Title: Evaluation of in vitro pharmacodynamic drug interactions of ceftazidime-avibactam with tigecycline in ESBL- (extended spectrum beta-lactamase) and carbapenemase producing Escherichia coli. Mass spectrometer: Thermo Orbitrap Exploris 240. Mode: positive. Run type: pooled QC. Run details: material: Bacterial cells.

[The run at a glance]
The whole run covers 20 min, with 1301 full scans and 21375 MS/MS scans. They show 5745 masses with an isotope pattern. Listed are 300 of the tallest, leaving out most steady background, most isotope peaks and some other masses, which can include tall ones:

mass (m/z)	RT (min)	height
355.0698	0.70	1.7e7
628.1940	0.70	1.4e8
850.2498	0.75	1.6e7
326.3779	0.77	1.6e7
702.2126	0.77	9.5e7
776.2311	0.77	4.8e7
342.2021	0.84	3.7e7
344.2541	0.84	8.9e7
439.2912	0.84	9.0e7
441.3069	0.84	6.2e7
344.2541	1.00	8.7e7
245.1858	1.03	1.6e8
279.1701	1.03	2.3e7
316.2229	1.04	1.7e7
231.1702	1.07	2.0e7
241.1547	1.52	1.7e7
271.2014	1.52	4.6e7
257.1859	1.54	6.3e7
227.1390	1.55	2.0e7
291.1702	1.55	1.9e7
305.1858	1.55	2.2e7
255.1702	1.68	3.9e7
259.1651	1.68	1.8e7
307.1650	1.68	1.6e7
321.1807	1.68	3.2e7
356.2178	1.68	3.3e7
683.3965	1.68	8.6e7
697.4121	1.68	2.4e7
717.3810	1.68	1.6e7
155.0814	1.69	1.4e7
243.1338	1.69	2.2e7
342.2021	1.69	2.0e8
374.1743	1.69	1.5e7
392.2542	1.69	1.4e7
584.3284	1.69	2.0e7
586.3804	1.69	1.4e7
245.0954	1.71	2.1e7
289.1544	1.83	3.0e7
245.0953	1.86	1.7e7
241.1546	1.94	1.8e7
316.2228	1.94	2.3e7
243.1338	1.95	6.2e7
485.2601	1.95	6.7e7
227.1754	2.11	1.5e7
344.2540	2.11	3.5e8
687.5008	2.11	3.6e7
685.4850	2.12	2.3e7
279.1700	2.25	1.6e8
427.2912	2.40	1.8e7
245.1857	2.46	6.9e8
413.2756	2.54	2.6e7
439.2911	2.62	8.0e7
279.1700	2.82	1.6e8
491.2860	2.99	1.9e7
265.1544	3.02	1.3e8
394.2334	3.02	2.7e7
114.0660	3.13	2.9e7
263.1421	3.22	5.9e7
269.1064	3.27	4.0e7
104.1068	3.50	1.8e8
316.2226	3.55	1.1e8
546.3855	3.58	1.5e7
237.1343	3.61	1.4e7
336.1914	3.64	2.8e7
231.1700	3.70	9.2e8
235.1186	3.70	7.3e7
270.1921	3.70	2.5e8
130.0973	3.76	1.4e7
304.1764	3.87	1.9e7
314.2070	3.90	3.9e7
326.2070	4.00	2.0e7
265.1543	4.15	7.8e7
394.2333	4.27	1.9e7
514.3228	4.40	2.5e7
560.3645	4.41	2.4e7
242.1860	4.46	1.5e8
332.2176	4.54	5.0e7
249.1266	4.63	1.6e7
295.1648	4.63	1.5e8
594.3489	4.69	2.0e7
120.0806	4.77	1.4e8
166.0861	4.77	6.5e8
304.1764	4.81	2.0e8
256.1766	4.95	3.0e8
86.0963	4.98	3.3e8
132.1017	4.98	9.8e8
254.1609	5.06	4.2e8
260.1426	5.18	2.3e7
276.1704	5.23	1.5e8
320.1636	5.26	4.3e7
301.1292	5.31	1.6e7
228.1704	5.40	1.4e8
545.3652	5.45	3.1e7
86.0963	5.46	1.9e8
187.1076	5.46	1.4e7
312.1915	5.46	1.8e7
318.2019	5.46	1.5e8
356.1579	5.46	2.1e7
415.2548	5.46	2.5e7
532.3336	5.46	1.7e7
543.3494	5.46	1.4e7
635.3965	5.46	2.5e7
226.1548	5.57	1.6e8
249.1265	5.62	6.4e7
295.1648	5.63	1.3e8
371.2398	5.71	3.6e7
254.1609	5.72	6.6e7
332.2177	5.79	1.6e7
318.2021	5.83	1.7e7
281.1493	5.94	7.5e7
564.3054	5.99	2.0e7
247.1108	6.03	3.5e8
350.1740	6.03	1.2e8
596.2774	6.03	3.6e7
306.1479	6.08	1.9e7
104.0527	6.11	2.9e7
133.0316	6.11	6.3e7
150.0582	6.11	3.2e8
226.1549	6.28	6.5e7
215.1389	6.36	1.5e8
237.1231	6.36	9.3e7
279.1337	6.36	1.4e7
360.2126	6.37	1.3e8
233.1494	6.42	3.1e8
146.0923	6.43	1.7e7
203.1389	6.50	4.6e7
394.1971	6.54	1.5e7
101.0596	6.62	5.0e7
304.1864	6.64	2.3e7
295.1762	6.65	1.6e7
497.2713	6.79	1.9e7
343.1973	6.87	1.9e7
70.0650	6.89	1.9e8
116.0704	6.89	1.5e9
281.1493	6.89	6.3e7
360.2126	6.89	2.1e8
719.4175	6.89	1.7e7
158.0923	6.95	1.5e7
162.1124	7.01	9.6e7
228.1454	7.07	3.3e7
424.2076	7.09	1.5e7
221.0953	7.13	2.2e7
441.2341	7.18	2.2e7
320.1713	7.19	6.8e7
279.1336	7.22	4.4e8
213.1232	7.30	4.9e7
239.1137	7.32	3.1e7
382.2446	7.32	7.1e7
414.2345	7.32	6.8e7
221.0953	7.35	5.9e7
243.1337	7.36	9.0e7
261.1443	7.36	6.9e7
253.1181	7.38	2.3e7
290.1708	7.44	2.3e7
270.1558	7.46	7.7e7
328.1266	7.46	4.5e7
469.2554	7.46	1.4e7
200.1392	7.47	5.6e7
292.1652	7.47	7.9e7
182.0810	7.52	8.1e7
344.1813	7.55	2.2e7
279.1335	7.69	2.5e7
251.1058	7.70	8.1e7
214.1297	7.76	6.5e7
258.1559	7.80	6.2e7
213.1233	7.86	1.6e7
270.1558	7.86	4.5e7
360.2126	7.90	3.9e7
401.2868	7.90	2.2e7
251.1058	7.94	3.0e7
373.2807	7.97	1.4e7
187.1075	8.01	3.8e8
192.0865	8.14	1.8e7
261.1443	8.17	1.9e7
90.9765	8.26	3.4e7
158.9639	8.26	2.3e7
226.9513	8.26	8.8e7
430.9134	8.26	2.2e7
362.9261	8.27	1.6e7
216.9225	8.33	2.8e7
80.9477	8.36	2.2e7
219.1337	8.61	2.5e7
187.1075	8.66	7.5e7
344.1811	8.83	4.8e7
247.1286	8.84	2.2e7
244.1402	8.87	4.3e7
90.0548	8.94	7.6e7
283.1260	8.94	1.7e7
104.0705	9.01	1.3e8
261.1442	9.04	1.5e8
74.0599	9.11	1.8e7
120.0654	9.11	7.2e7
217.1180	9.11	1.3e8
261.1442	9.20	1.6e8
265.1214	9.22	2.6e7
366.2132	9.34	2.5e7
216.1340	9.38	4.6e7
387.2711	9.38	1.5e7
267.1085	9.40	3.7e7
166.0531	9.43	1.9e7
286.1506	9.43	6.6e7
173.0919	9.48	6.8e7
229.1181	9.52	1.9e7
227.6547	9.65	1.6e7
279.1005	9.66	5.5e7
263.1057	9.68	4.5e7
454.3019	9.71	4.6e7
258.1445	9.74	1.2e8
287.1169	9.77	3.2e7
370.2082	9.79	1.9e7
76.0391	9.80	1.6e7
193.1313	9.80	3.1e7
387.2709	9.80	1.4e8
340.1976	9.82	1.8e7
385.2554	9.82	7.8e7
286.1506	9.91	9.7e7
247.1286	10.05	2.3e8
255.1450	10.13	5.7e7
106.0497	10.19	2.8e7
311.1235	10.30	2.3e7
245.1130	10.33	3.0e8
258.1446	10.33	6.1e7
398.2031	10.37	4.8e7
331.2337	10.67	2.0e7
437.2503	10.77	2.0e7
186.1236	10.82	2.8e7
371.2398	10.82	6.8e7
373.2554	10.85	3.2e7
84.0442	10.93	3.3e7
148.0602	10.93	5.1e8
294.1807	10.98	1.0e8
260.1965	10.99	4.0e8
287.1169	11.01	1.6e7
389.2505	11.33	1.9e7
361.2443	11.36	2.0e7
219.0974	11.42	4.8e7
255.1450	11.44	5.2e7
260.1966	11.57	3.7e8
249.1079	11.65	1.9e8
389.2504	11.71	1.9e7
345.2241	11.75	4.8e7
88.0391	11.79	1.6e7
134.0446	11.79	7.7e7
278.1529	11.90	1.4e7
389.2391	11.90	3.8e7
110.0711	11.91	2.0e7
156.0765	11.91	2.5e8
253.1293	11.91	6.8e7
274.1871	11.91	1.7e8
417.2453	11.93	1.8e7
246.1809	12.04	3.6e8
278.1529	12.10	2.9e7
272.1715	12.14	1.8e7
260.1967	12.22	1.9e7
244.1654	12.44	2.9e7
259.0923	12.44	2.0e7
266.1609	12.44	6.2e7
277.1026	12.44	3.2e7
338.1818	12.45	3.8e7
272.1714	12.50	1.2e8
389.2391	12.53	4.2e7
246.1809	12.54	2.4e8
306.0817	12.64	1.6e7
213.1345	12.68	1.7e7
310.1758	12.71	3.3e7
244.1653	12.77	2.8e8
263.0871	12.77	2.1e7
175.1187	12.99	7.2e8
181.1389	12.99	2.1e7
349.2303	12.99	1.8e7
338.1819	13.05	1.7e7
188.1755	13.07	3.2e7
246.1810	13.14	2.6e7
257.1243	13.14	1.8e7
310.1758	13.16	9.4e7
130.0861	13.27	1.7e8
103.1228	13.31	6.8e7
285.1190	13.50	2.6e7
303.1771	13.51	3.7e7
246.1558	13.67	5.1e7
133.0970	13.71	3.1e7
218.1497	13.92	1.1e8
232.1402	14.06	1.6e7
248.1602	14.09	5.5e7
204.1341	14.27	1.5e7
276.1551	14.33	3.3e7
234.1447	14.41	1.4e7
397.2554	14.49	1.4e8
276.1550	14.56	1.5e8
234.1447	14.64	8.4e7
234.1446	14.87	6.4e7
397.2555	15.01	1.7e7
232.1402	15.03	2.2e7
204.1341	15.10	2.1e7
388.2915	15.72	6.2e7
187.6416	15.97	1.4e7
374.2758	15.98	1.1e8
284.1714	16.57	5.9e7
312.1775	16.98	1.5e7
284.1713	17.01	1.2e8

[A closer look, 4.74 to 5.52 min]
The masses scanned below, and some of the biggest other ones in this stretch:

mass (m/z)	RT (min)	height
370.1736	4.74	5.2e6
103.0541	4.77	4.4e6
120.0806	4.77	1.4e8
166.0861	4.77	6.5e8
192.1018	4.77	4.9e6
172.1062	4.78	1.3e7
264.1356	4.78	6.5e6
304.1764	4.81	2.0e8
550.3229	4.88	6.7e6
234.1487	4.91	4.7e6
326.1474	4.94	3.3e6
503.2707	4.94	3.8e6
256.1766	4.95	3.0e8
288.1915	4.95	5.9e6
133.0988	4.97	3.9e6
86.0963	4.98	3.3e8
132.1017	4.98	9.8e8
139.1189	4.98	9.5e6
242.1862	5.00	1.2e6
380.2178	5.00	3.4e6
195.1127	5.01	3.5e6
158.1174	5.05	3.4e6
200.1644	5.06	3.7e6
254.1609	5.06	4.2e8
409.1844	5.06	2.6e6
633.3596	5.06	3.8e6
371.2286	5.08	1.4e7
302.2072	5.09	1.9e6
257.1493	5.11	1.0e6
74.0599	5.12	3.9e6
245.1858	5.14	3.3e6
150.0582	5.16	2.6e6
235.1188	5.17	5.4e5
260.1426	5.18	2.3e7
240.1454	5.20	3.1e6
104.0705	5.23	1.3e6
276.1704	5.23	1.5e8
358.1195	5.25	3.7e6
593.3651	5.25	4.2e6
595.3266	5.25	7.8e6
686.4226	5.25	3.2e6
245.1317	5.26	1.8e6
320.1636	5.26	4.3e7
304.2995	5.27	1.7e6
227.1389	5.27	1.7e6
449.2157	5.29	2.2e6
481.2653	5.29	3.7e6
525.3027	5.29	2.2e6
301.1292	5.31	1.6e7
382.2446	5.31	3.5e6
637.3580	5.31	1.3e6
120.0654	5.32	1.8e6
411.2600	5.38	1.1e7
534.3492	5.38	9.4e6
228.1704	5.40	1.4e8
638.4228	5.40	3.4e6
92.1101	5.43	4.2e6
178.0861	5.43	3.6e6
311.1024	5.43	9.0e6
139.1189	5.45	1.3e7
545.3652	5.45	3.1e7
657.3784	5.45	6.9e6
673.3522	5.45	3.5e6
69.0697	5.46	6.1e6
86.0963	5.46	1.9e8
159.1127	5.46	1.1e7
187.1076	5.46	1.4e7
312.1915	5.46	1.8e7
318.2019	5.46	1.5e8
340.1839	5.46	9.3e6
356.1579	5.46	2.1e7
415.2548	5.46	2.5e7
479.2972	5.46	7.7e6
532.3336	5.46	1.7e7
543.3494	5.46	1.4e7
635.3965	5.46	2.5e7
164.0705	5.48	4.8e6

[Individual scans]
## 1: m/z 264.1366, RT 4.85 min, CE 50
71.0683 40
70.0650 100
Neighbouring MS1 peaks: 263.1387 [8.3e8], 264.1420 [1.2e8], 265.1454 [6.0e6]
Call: Ion formula probably C10H22N3O3S+. This ion alone may not settle the call. The spectrum may be mixed.
Peaks:
70.0650 C4H8N+

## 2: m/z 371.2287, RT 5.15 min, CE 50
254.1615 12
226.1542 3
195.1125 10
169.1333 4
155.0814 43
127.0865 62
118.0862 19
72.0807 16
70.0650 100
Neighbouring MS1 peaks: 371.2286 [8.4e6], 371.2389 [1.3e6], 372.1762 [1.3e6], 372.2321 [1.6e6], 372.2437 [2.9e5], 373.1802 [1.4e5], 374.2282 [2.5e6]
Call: C17H31N4O5+; most likely C17H30N4O5 as [M+H]+. No structure assigned.
Candidates for C17H30N4O5 [M+H]+, with the chance of each:
CC(C)C(NC(=O)C(NC(=O)C1CCCN1C(=O)CN)C(C)C)C(=O)O (in silico), p=22%
other, p=78%
Peaks:
254.1615 C13H22N2O3+•
195.1125 C10H15N2O2+
169.1333 C9H17N2O+
155.0814 C7H11N2O2+
127.0865 C6H11N2O+
118.0862 C5H12NO2+
72.0807 C4H10N+
70.0650 C4H8N+

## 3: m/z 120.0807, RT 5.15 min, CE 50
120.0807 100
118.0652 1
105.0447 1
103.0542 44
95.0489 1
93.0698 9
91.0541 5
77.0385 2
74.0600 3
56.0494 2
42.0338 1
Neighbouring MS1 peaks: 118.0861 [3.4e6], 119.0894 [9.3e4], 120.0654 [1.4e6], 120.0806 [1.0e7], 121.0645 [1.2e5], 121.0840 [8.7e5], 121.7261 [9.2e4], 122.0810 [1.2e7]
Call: Composition C8H10N+; not identified further. May be an in-source fragment.
Peaks:
120.0807 C8H10N+ (precursor)
103.0542 C8H7+
93.0698 C7H9+
91.0541 C7H7+
77.0385 C6H5+
56.0494 C3H6N+

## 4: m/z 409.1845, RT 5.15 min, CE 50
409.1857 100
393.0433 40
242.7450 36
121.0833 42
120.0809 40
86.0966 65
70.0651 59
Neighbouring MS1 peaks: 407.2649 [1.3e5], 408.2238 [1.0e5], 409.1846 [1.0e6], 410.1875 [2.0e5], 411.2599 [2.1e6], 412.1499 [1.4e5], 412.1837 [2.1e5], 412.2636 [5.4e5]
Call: Elutes with scan 2, and the two masses fit one molecule, C17H30N4O5, as [M+H]+ there and [M+K]+ here. That would make the ion C17H30KN4O5+.
Peaks:
409.1857 C17H30KN4O5+ (precursor)
120.0809 C8H10N+
86.0966 C5H12N+
70.0651 C4H8N+

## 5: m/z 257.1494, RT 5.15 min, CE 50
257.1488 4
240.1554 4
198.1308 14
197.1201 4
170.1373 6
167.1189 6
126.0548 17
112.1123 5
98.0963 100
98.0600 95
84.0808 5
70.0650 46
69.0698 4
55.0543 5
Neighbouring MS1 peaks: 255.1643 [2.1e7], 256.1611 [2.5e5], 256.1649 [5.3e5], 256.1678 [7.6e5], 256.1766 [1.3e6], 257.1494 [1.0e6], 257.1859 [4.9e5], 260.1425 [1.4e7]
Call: Composition C12H21N2O4+; not identified further.
Candidates for C12H20N2O4 [M+H]+, with the chance of each:
CCC(C)C(NC(=O)C1CCCN1C=O)C(=O)O (in silico), p=6%
CC(C)CC(NC(=O)C1CCCN1C=O)C(=O)O (in silico), p=4%
other, p=90%
Peaks:
257.1488 C12H21N2O4+ (precursor)
126.0548 C6H8NO2+
112.1123 C7H14N+
98.0963 C6H12N+
98.0600 C5H8NO+
84.0808 C5H10N+
70.0650 C4H8N+
55.0543 C4H7+

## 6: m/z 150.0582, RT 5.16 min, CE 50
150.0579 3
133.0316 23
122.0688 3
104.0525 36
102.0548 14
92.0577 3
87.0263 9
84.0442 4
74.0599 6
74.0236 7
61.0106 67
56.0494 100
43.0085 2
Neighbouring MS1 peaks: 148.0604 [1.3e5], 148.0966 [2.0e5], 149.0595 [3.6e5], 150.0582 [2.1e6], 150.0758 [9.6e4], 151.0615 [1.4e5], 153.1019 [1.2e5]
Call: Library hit: Methionine; C5H11NO2S; [M+H]+; CSCCC(N)C(=O)O.
Peaks:
150.0579 C5H12NO2S+ (precursor)
133.0316 C5H9O2S+
104.0525 C4H10NS+
102.0548 C4H8NO2+
87.0263 C4H7S+
84.0442 C4H6NO+
74.0599 C3H8NO+
74.0236 C2H4NO2+
61.0106 C2H5S+
56.0494 C3H6N+

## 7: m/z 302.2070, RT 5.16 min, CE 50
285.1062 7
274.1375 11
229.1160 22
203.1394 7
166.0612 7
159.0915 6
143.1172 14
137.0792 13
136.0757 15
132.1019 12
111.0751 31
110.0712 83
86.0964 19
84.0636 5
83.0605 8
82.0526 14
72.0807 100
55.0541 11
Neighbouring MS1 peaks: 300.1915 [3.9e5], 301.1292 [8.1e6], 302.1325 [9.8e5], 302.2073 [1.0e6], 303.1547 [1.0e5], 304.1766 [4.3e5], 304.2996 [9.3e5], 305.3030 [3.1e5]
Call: C14H28N3O4+; most likely C14H27N3O4 as [M+H]+. No structure assigned. Class: Polypeptides.
Candidates for C14H27N3O4 [M+H]+, with the chance of each:
Val-Ala-Ile, CCC(C)C(NC(=O)C(C)NC(=O)C(N)C(C)C)C(=O)O, p=22%
Val-Ala-Leu, CC(C)CC(NC(=O)C(C)NC(=O)C(N)C(C)C)C(=O)O, p=11%
other, p=67%
Peaks:
203.1394 C9H19N2O3+
166.0612 C7H8N3O2+
159.0915 C10H11N2+
143.1172 C7H15N2O+
136.0757 C8H10NO+
132.1019 C6H14NO2+
110.0712 C5H8N3+
86.0964 C5H12N+
83.0605 C4H7N2+
72.0807 C4H10N+
55.0541 C4H7+

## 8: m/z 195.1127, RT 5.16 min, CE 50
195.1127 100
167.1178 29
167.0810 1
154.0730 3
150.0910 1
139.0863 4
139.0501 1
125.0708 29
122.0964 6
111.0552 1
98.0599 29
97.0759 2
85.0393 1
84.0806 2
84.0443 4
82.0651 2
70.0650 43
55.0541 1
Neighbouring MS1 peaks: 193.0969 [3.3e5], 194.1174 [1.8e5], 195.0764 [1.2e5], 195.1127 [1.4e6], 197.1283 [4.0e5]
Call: Composition C10H15N2O2+; not identified further.
Peaks:
195.1127 C10H15N2O2+ (precursor)
167.1178 C9H15N2O+
139.0863 C7H11N2O+
125.0708 C6H9N2O+
122.0964 C8H12N+
98.0599 C5H8NO+
97.0759 C5H9N2+
84.0806 C5H10N+
84.0443 C4H6NO+
70.0650 C4H8N+

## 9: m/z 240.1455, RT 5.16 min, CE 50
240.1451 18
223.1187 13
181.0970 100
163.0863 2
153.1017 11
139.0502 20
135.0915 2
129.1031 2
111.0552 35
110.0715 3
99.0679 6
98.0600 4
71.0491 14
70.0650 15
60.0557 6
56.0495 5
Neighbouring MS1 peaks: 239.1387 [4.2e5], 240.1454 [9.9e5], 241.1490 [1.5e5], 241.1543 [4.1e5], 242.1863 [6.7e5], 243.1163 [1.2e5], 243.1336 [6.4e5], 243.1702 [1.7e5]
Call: C10H18N5O2+; most likely C10H17N5O2 as [M+H]+. No structure assigned.
Peaks:
240.1451 C10H18N5O2+ (precursor)
223.1187 C10H15N4O2+
181.0970 C9H13N2O2+
153.1017 C8H13N2O+
139.0502 C6H7N2O2+
111.0552 C5H7N2O+
71.0491 C4H7O+
70.0650 C4H8N+
56.0495 C3H6N+

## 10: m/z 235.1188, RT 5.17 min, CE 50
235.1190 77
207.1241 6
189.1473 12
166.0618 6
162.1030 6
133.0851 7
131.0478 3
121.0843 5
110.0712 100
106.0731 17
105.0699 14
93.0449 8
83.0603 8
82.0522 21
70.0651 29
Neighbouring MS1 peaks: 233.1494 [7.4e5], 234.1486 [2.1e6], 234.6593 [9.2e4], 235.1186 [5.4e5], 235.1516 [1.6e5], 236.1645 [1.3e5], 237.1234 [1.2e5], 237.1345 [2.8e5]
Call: Tentative: Cyclo(his-pro) (C11H14N4O2, [M+H]+), O=C1NC(Cc2cnc[nH]2)C(=O)N2CCCC12, or a close isomer.
Peaks:
235.1190 C11H15N4O2+ (precursor)
207.1241 C10H15N4O+
166.0618 C7H8N3O2+
162.1030 C9H12N3+
110.0712 C5H8N3+
93.0449 C5H5N2+
83.0603 C4H7N2+
70.0651 C4H8N+

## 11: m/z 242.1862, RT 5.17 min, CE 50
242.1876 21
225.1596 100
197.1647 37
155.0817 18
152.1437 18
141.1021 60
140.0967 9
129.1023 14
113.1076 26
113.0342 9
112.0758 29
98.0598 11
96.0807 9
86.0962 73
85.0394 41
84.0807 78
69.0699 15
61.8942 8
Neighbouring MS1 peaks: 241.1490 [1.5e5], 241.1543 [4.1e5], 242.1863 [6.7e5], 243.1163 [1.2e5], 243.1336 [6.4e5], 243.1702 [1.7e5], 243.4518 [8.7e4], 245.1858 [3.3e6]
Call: C12H24N3O2+; most likely C12H23N3O2 as [M+H]+. No structure assigned.
Candidates for C12H23N3O2 [M+H]+, with the chance of each:
3-(4-aminobutyl)-6-(2-methylpropyl)piperazine-2,5-dione, CC(C)CC1NC(=O)C(CCCCN)NC1=O, p=34%
3-(4-aminobutyl)-6-[(2S)-butan-2-yl]piperazine-2,5-dione, CCC(C)C1NC(=O)C(CCCCN)NC1=O (in silico), p=12%
other, p=54%
Peaks:
242.1876 C12H24N3O2+ (precursor)
225.1596 C12H21N2O2+
197.1647 C11H21N2O+
155.0817 C7H11N2O2+
152.1437 C10H18N+
141.1021 C7H13N2O+
129.1023 C6H13N2O+
113.1076 C6H13N2+
113.0342 C4H5N2O2+
112.0758 C6H10NO+
98.0598 C5H8NO+
96.0807 C6H10N+
86.0962 C5H12N+
85.0394 C3H5N2O+
84.0807 C5H10N+
69.0699 C5H9+

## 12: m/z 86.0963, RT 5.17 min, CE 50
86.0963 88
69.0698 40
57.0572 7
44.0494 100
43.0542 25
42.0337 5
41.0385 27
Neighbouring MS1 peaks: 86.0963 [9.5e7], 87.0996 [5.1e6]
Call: Composition C5H12N+; not identified further. May be an in-source fragment.
Peaks:
86.0963 C5H12N+ (precursor)
69.0698 C5H9+
44.0494 C2H6N+
43.0542 C3H7+
42.0337 C2H4N+
41.0385 C3H5+

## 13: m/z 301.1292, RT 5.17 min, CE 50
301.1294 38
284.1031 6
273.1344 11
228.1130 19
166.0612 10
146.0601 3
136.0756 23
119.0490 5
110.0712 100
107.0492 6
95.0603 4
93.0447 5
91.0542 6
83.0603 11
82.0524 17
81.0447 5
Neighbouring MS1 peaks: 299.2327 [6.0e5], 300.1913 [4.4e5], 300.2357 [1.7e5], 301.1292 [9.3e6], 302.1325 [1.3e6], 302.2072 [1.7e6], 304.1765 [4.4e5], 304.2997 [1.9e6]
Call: C15H17N4O3+; most likely C15H16N4O3 as [M+H]+. No structure assigned.
Candidates, with the chance of each:
O=C1NC(Cc2cnc[nH]2)C(=O)NC1Cc1ccc(O)cc1 as [M+H]+ (in silico), p=19%
YH dipeptide, NC(Cc1ccc(O)cc1)C(=O)NC(Cc1cnc[nH]1)C(=O)O as [M+H-H2O]+, p=5%
other, p=76%
Peaks:
301.1294 C15H17N4O3+ (precursor)
284.1031 C15H14N3O3+
273.1344 C14H17N4O2+
228.1130 C13H14N3O+
166.0612 C7H8N3O2+
136.0756 C8H10NO+
119.0490 C8H7O+
110.0712 C5H8N3+
107.0492 C7H7O+
95.0603 C5H7N2+
93.0447 C5H5N2+
91.0542 C7H7+
83.0603 C4H7N2+
81.0447 C4H5N2+

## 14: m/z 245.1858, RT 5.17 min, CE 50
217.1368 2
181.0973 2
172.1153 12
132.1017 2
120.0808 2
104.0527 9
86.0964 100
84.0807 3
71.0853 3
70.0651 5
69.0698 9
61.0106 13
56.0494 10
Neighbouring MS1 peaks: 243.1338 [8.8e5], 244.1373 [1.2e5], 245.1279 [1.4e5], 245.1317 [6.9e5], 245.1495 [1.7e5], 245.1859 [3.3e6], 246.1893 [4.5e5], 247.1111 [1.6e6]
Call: C12H25N2O3+; most likely C12H24N2O3 as [M+H]+. No structure assigned. Class: Carboxylic acids and derivatives.
Peaks:
86.0964 C5H12N+
70.0651 C4H8N+
69.0698 C5H9+
56.0494 C3H6N+

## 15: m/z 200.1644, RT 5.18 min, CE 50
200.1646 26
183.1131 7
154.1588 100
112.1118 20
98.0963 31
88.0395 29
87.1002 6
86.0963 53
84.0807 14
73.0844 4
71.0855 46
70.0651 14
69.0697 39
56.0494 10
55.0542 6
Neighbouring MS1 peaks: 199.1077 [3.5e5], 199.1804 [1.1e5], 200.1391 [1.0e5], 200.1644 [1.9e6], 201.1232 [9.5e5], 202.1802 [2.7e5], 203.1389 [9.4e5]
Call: C11H22NO2+; most likely C11H21NO2 as [M+H]+. No structure assigned.
Peaks:
200.1646 C11H22NO2+ (precursor)
154.1588 C10H20N+
112.1118 C7H14N+
98.0963 C6H12N+
88.0395 C3H6NO2+
86.0963 C5H12N+
84.0807 C5H10N+
71.0855 C5H11+
70.0651 C4H8N+
69.0697 C5H9+
56.0494 C3H6N+
55.0542 C4H7+

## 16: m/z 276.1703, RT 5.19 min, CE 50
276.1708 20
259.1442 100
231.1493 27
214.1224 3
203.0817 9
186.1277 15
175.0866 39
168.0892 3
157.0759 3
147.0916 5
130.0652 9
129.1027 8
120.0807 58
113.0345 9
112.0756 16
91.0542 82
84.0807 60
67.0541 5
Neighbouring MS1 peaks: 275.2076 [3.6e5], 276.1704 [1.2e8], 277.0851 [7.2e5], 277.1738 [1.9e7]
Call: Composition C15H22N3O2+; not identified further. Class: Carboxylic acids and derivatives.
Peaks:
276.1708 C15H22N3O2+ (precursor)
259.1442 C15H19N2O2+
231.1493 C14H19N2O+
203.0817 C11H11N2O2+
186.1277 C13H16N+
175.0866 C10H11N2O+
147.0916 C9H11N2+
130.0652 C9H8N+
129.1027 C6H13N2O+
120.0807 C8H10N+
113.0345 C4H5N2O2+
112.0756 C6H10NO+
91.0542 C7H7+
84.0807 C5H10N+
67.0541 C5H7+

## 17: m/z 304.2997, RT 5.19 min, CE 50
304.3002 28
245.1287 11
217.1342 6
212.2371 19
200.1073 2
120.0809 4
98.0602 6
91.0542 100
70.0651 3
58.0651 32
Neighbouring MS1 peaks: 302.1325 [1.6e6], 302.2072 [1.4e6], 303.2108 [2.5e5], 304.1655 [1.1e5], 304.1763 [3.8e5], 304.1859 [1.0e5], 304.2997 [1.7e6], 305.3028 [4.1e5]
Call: Composition C21H38N+; not identified further. Class: Benzene and substituted derivatives.
Peaks:
304.3002 C21H38N+ (precursor)
212.2371 C14H30N+
91.0542 C7H7+
58.0651 C3H8N+

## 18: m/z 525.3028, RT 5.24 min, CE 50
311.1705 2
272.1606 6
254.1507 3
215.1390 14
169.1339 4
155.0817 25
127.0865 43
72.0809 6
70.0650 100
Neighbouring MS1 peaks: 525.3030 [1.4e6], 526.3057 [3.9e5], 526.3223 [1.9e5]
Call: Ion formula probably C24H41N6O7+.
Peaks:
272.1606 C12H22N3O4+
215.1390 C10H19N2O3+
169.1339 C9H17N2O+
155.0817 C7H11N2O2+
127.0865 C6H11N2O+
72.0809 C4H10N+
70.0650 C4H8N+

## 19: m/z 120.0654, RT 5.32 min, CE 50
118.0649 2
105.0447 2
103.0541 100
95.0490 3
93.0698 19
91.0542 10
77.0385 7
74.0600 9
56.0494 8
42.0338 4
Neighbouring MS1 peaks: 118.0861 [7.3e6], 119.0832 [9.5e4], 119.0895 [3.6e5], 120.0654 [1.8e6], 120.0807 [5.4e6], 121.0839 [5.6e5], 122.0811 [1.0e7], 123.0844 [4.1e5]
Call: Composition C4H10NO3+; not identified further. The spectrum may be mixed.

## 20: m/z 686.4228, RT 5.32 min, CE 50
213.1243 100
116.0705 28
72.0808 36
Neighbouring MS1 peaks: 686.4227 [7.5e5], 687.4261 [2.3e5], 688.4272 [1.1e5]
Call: Ion formula probably C35H56N7O7+.

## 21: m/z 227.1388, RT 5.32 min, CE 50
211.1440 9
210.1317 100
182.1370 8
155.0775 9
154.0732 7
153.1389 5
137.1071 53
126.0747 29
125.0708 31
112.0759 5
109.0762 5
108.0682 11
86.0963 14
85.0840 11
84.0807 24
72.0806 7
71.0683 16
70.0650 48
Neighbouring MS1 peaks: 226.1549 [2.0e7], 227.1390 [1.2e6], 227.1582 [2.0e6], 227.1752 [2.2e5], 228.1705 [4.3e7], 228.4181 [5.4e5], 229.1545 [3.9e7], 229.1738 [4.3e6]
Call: C11H19N2O3+; most likely C11H18N2O3 as [M+H]+. No structure assigned. The spectrum may be mixed.
Peaks:
153.1389 C9H17N2+
137.1071 C8H13N2+
125.0708 C6H9N2O+
112.0759 C6H10NO+
109.0762 C6H9N2+
108.0682 C6H8N2+•
86.0963 C5H12N+
84.0807 C5H10N+
72.0806 C4H10N+
70.0650 C4H8N+

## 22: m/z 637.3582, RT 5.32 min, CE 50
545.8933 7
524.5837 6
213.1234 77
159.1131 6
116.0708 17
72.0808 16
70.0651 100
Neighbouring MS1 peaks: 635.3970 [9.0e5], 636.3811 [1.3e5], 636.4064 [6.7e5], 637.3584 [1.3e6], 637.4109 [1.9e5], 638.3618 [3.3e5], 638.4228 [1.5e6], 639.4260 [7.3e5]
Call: Low-mass fragments fit 159.1131 C7H15N2O2+, 116.0708 C5H10NO2+, 72.0808 C4H10N+, 70.0651 C4H8N+. No formula scored well. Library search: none.

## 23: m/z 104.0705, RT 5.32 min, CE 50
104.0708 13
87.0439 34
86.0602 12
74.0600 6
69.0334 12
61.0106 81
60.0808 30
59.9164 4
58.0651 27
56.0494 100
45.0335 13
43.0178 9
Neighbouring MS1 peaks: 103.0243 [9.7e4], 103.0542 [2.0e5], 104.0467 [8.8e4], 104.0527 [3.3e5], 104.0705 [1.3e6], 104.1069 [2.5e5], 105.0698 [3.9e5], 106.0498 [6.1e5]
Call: C4H10NO2+; most likely C4H9NO2 as [M+H]+. No structure assigned.
Candidates for C4H9NO2 [M+H]+, with the chance of each:
(3-aminooxetan-3-yl)methanol, NC1(CO)COC1, p=11%
other, p=89%
Peaks:
104.0708 C4H10NO2+ (precursor)
87.0439 C4H7O2+
86.0602 C4H8NO+
74.0600 C3H8NO+
69.0334 C4H5O+
60.0808 C3H10N+
58.0651 C3H8N+
56.0494 C3H6N+
45.0335 C2H5O+
43.0178 C2H3O+

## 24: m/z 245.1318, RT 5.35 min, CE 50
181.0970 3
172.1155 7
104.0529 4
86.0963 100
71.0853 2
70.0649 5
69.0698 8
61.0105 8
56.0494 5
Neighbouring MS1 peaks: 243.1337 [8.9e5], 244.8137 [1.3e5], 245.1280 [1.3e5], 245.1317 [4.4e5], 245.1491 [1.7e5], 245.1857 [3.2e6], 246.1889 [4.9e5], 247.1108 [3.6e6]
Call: C11H21N2O2S+; most likely C11H20N2O2S as [M+H]+. No structure assigned. The spectrum may be mixed.
Candidates for C11H20N2O2S [M+H]+, with the chance of each:
3-butan-2-yl-6-(2-methylsulfanylethyl)piperazine-2,5-dione, CCC(C)C1NC(=O)C(CCSC)NC1=O (in silico), p=8%
cyclo(L-leucyl-methionyl), CSCCC1NC(=O)C(CC(C)C)NC1=O, p=5%
other, p=87%
Peaks:
172.1155 C9H18NS+
104.0529 C4H10NS+
86.0963 C5H12N+
70.0649 C4H8N+
69.0698 C5H9+
61.0105 C2H5S+
56.0494 C3H6N+

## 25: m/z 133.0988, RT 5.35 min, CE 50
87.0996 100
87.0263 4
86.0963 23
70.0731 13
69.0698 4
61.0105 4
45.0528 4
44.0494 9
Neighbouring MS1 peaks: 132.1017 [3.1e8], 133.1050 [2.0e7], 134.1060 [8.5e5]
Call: Low-mass fragments fit 86.0963 C5H12N+, 44.0494 C2H6N+. No formula scored well. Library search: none. The spectrum may be mixed.

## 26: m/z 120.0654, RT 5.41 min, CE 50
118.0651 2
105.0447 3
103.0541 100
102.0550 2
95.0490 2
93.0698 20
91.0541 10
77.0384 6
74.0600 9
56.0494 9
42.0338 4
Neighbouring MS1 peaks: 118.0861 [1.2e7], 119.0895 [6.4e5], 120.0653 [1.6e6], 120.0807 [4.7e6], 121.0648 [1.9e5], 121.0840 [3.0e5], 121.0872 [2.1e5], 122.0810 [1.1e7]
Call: Composition C4H10NO3+; not identified further. The spectrum may be mixed.

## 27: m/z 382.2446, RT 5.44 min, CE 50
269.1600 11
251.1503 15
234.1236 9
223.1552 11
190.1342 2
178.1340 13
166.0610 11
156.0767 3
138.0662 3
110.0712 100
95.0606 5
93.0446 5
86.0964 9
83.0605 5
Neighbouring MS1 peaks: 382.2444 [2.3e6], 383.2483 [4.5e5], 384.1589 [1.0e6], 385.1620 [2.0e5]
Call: C18H32N5O4+; most likely C18H31N5O4 as [M+H]+. No structure assigned.
Candidates for C18H31N5O4 [M+H]+, with the chance of each:
CC(C)CC(N)C(=O)NC(Cc1cnc[nH]1)C(=O)NC(CC(C)C)C(=O)O, p=15%
CCC(C)C(NC(=O)C(Cc1cnc[nH]1)NC(=O)C(N)CC(C)C)C(=O)O, p=9%
CCC(C)C(N)C(=O)NC(Cc1cnc[nH]1)C(=O)NC(CC(C)C)C(=O)O, p=5%
CCC(C)C(N)C(=O)NC(Cc1cnc[nH]1)C(=O)NC(C(=O)O)C(C)CC, p=4%
other, p=67%
Peaks:
269.1600 C12H21N4O3+
251.1503 C12H19N4O2+
234.1236 C12H16N3O2+
223.1552 C11H19N4O+
178.1340 C10H16N3+
166.0610 C7H8N3O2+
110.0712 C5H8N3+
95.0606 C5H7N2+
93.0446 C5H5N2+
86.0964 C5H12N+
83.0605 C4H7N2+

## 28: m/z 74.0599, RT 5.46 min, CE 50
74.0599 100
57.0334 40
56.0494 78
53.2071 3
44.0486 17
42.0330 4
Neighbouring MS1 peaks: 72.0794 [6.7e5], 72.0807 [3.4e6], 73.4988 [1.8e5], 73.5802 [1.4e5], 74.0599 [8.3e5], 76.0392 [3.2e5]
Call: C3H8NO+; most likely C3H7NO as [M+H]+. No structure assigned.
Candidates for C3H7NO [M+H]+, with the chance of each:
Aminoacetone, CC(=O)CN, p=12%
Propanamide, CCC(N)=O, p=4%
other, p=84%
Peaks:
74.0599 C3H8NO+ (precursor)
57.0334 C3H5O+
56.0494 C3H6N+
44.0486 C2H6N+
42.0330 C2H4N+

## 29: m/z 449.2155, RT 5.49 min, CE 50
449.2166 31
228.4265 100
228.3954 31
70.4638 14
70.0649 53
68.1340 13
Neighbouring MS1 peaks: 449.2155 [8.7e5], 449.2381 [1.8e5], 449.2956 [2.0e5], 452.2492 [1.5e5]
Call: Ion formula probably C20H34KN4O5+. This ion alone may not settle the call. Much of the strong signal is not assigned to this ion.

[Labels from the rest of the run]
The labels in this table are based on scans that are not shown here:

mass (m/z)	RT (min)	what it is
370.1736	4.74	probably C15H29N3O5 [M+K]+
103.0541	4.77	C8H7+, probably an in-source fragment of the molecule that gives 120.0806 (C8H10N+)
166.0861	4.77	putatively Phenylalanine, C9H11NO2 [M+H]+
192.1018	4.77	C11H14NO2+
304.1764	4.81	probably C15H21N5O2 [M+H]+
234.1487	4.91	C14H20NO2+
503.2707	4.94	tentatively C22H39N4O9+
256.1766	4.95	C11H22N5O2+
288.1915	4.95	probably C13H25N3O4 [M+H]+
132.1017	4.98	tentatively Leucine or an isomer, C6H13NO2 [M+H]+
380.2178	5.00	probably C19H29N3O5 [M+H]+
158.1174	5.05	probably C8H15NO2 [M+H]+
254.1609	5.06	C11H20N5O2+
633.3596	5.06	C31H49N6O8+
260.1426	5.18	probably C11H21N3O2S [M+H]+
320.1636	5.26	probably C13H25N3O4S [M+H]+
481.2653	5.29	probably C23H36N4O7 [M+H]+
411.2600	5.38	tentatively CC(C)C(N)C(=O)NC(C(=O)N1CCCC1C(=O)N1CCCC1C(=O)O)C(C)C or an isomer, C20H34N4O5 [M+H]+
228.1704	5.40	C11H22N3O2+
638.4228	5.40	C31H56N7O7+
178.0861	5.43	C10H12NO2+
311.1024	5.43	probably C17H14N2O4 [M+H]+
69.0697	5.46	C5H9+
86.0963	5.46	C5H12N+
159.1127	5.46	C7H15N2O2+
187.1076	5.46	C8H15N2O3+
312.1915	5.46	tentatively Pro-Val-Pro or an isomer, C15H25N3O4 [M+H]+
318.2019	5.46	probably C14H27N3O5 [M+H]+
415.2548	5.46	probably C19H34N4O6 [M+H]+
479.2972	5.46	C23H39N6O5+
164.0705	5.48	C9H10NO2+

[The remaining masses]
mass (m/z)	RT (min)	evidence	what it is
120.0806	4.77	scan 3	C8H10N+
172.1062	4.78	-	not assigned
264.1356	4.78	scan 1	tentatively C10H22N3O3S+ (the spectrum may be mixed)
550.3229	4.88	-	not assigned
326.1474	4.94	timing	probably [M+K]+ of the molecule that gives 288.1915 (C13H25N3O4)
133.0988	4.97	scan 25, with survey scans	probably an isotope peak of 132.1017
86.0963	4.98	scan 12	C5H12N+
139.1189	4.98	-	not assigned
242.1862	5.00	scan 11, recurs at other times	probably C12H23N3O2 [M+H]+ (perhaps background, or a peak's tail)
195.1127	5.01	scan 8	C10H15N2O2+
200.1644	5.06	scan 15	probably C11H21NO2 [M+H]+
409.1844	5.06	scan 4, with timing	probably [M+K]+ of the molecule that gives 371.2286 (C17H30N4O5)
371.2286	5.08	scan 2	probably C17H30N4O5 [M+H]+
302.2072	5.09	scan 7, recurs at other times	probably C14H27N3O4 [M+H]+ (perhaps background, or a peak's tail)
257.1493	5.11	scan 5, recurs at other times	C12H21N2O4+ (perhaps background, or a peak's tail)
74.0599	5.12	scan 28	probably C3H7NO [M+H]+
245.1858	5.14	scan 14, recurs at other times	probably C12H24N2O3 [M+H]+ (perhaps background, or a peak's tail)
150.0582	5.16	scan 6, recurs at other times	putatively Methionine, C5H11NO2S [M+H]+ (perhaps background, or a peak's tail)
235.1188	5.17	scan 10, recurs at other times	tentatively Cyclo(his-pro) or an isomer, C11H14N4O2 [M+H]+ (perhaps background, or a peak's tail)
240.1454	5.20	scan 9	probably C10H17N5O2 [M+H]+
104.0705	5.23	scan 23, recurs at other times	probably C4H9NO2 [M+H]+ (perhaps background, or a peak's tail)
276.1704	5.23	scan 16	C15H22N3O2+
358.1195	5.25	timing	probably [M+K]+ of the molecule that gives 320.1636 (C13H25N3O4S)
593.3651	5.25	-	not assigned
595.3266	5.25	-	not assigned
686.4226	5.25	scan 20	tentatively C35H56N7O7+
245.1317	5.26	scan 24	probably C11H20N2O2S [M+H]+ (the spectrum may be mixed)
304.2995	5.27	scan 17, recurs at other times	C21H38N+ (perhaps background, or a peak's tail)
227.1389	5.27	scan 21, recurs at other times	probably C11H18N2O3 [M+H]+ (the spectrum may be mixed) (perhaps background, or a peak's tail)
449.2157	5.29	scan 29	tentatively C20H34KN4O5+ (the spectrum may be mixed)
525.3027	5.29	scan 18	tentatively C24H41N6O7+
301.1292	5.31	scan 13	probably C15H16N4O3 [M+H]+
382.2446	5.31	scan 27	probably C18H31N5O4 [M+H]+
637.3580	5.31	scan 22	not assigned
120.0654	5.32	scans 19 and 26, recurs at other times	probably C4H10NO3+ (the spectrum may be mixed) (perhaps background, or a peak's tail)
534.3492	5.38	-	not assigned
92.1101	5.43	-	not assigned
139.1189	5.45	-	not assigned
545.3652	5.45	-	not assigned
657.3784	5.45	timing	probably [2M+Na]+ of the molecule that gives 318.2019 (C14H27N3O5)
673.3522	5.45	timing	probably [2M+K]+ of the molecule that gives 318.2019 (C14H27N3O5)
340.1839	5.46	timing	probably [M+Na]+ of the molecule that gives 318.2019 (C14H27N3O5)
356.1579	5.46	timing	probably [M+K]+ of the molecule that gives 318.2019 (C14H27N3O5)
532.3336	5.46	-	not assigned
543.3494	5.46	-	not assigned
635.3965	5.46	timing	probably [2M+H]+ of the molecule that gives 318.2019 (C14H27N3O5)

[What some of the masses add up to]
- At 4.95 min, 2 masses probably come from one molecule, C13H25N3O4: 288.1915 [M+H]+ and 326.1474 [M+K]+.
- At 5.08 min, 2 masses probably come from one molecule, C17H30N4O5: 371.2286 [M+H]+ and 409.1844 [M+K]+.
- At 5.26 min, 2 masses probably come from one molecule, C13H25N3O4S: 320.1636 [M+H]+ and 358.1195 [M+K]+.
- At 5.46 min, 6 masses probably come from one molecule, C14H27N3O5: 318.2019 [M+H]+, 340.1839 [M+Na]+, 356.1579 [M+K]+, 635.3965 [2M+H]+, 657.3784 [2M+Na]+ and 673.3522 [2M+K]+.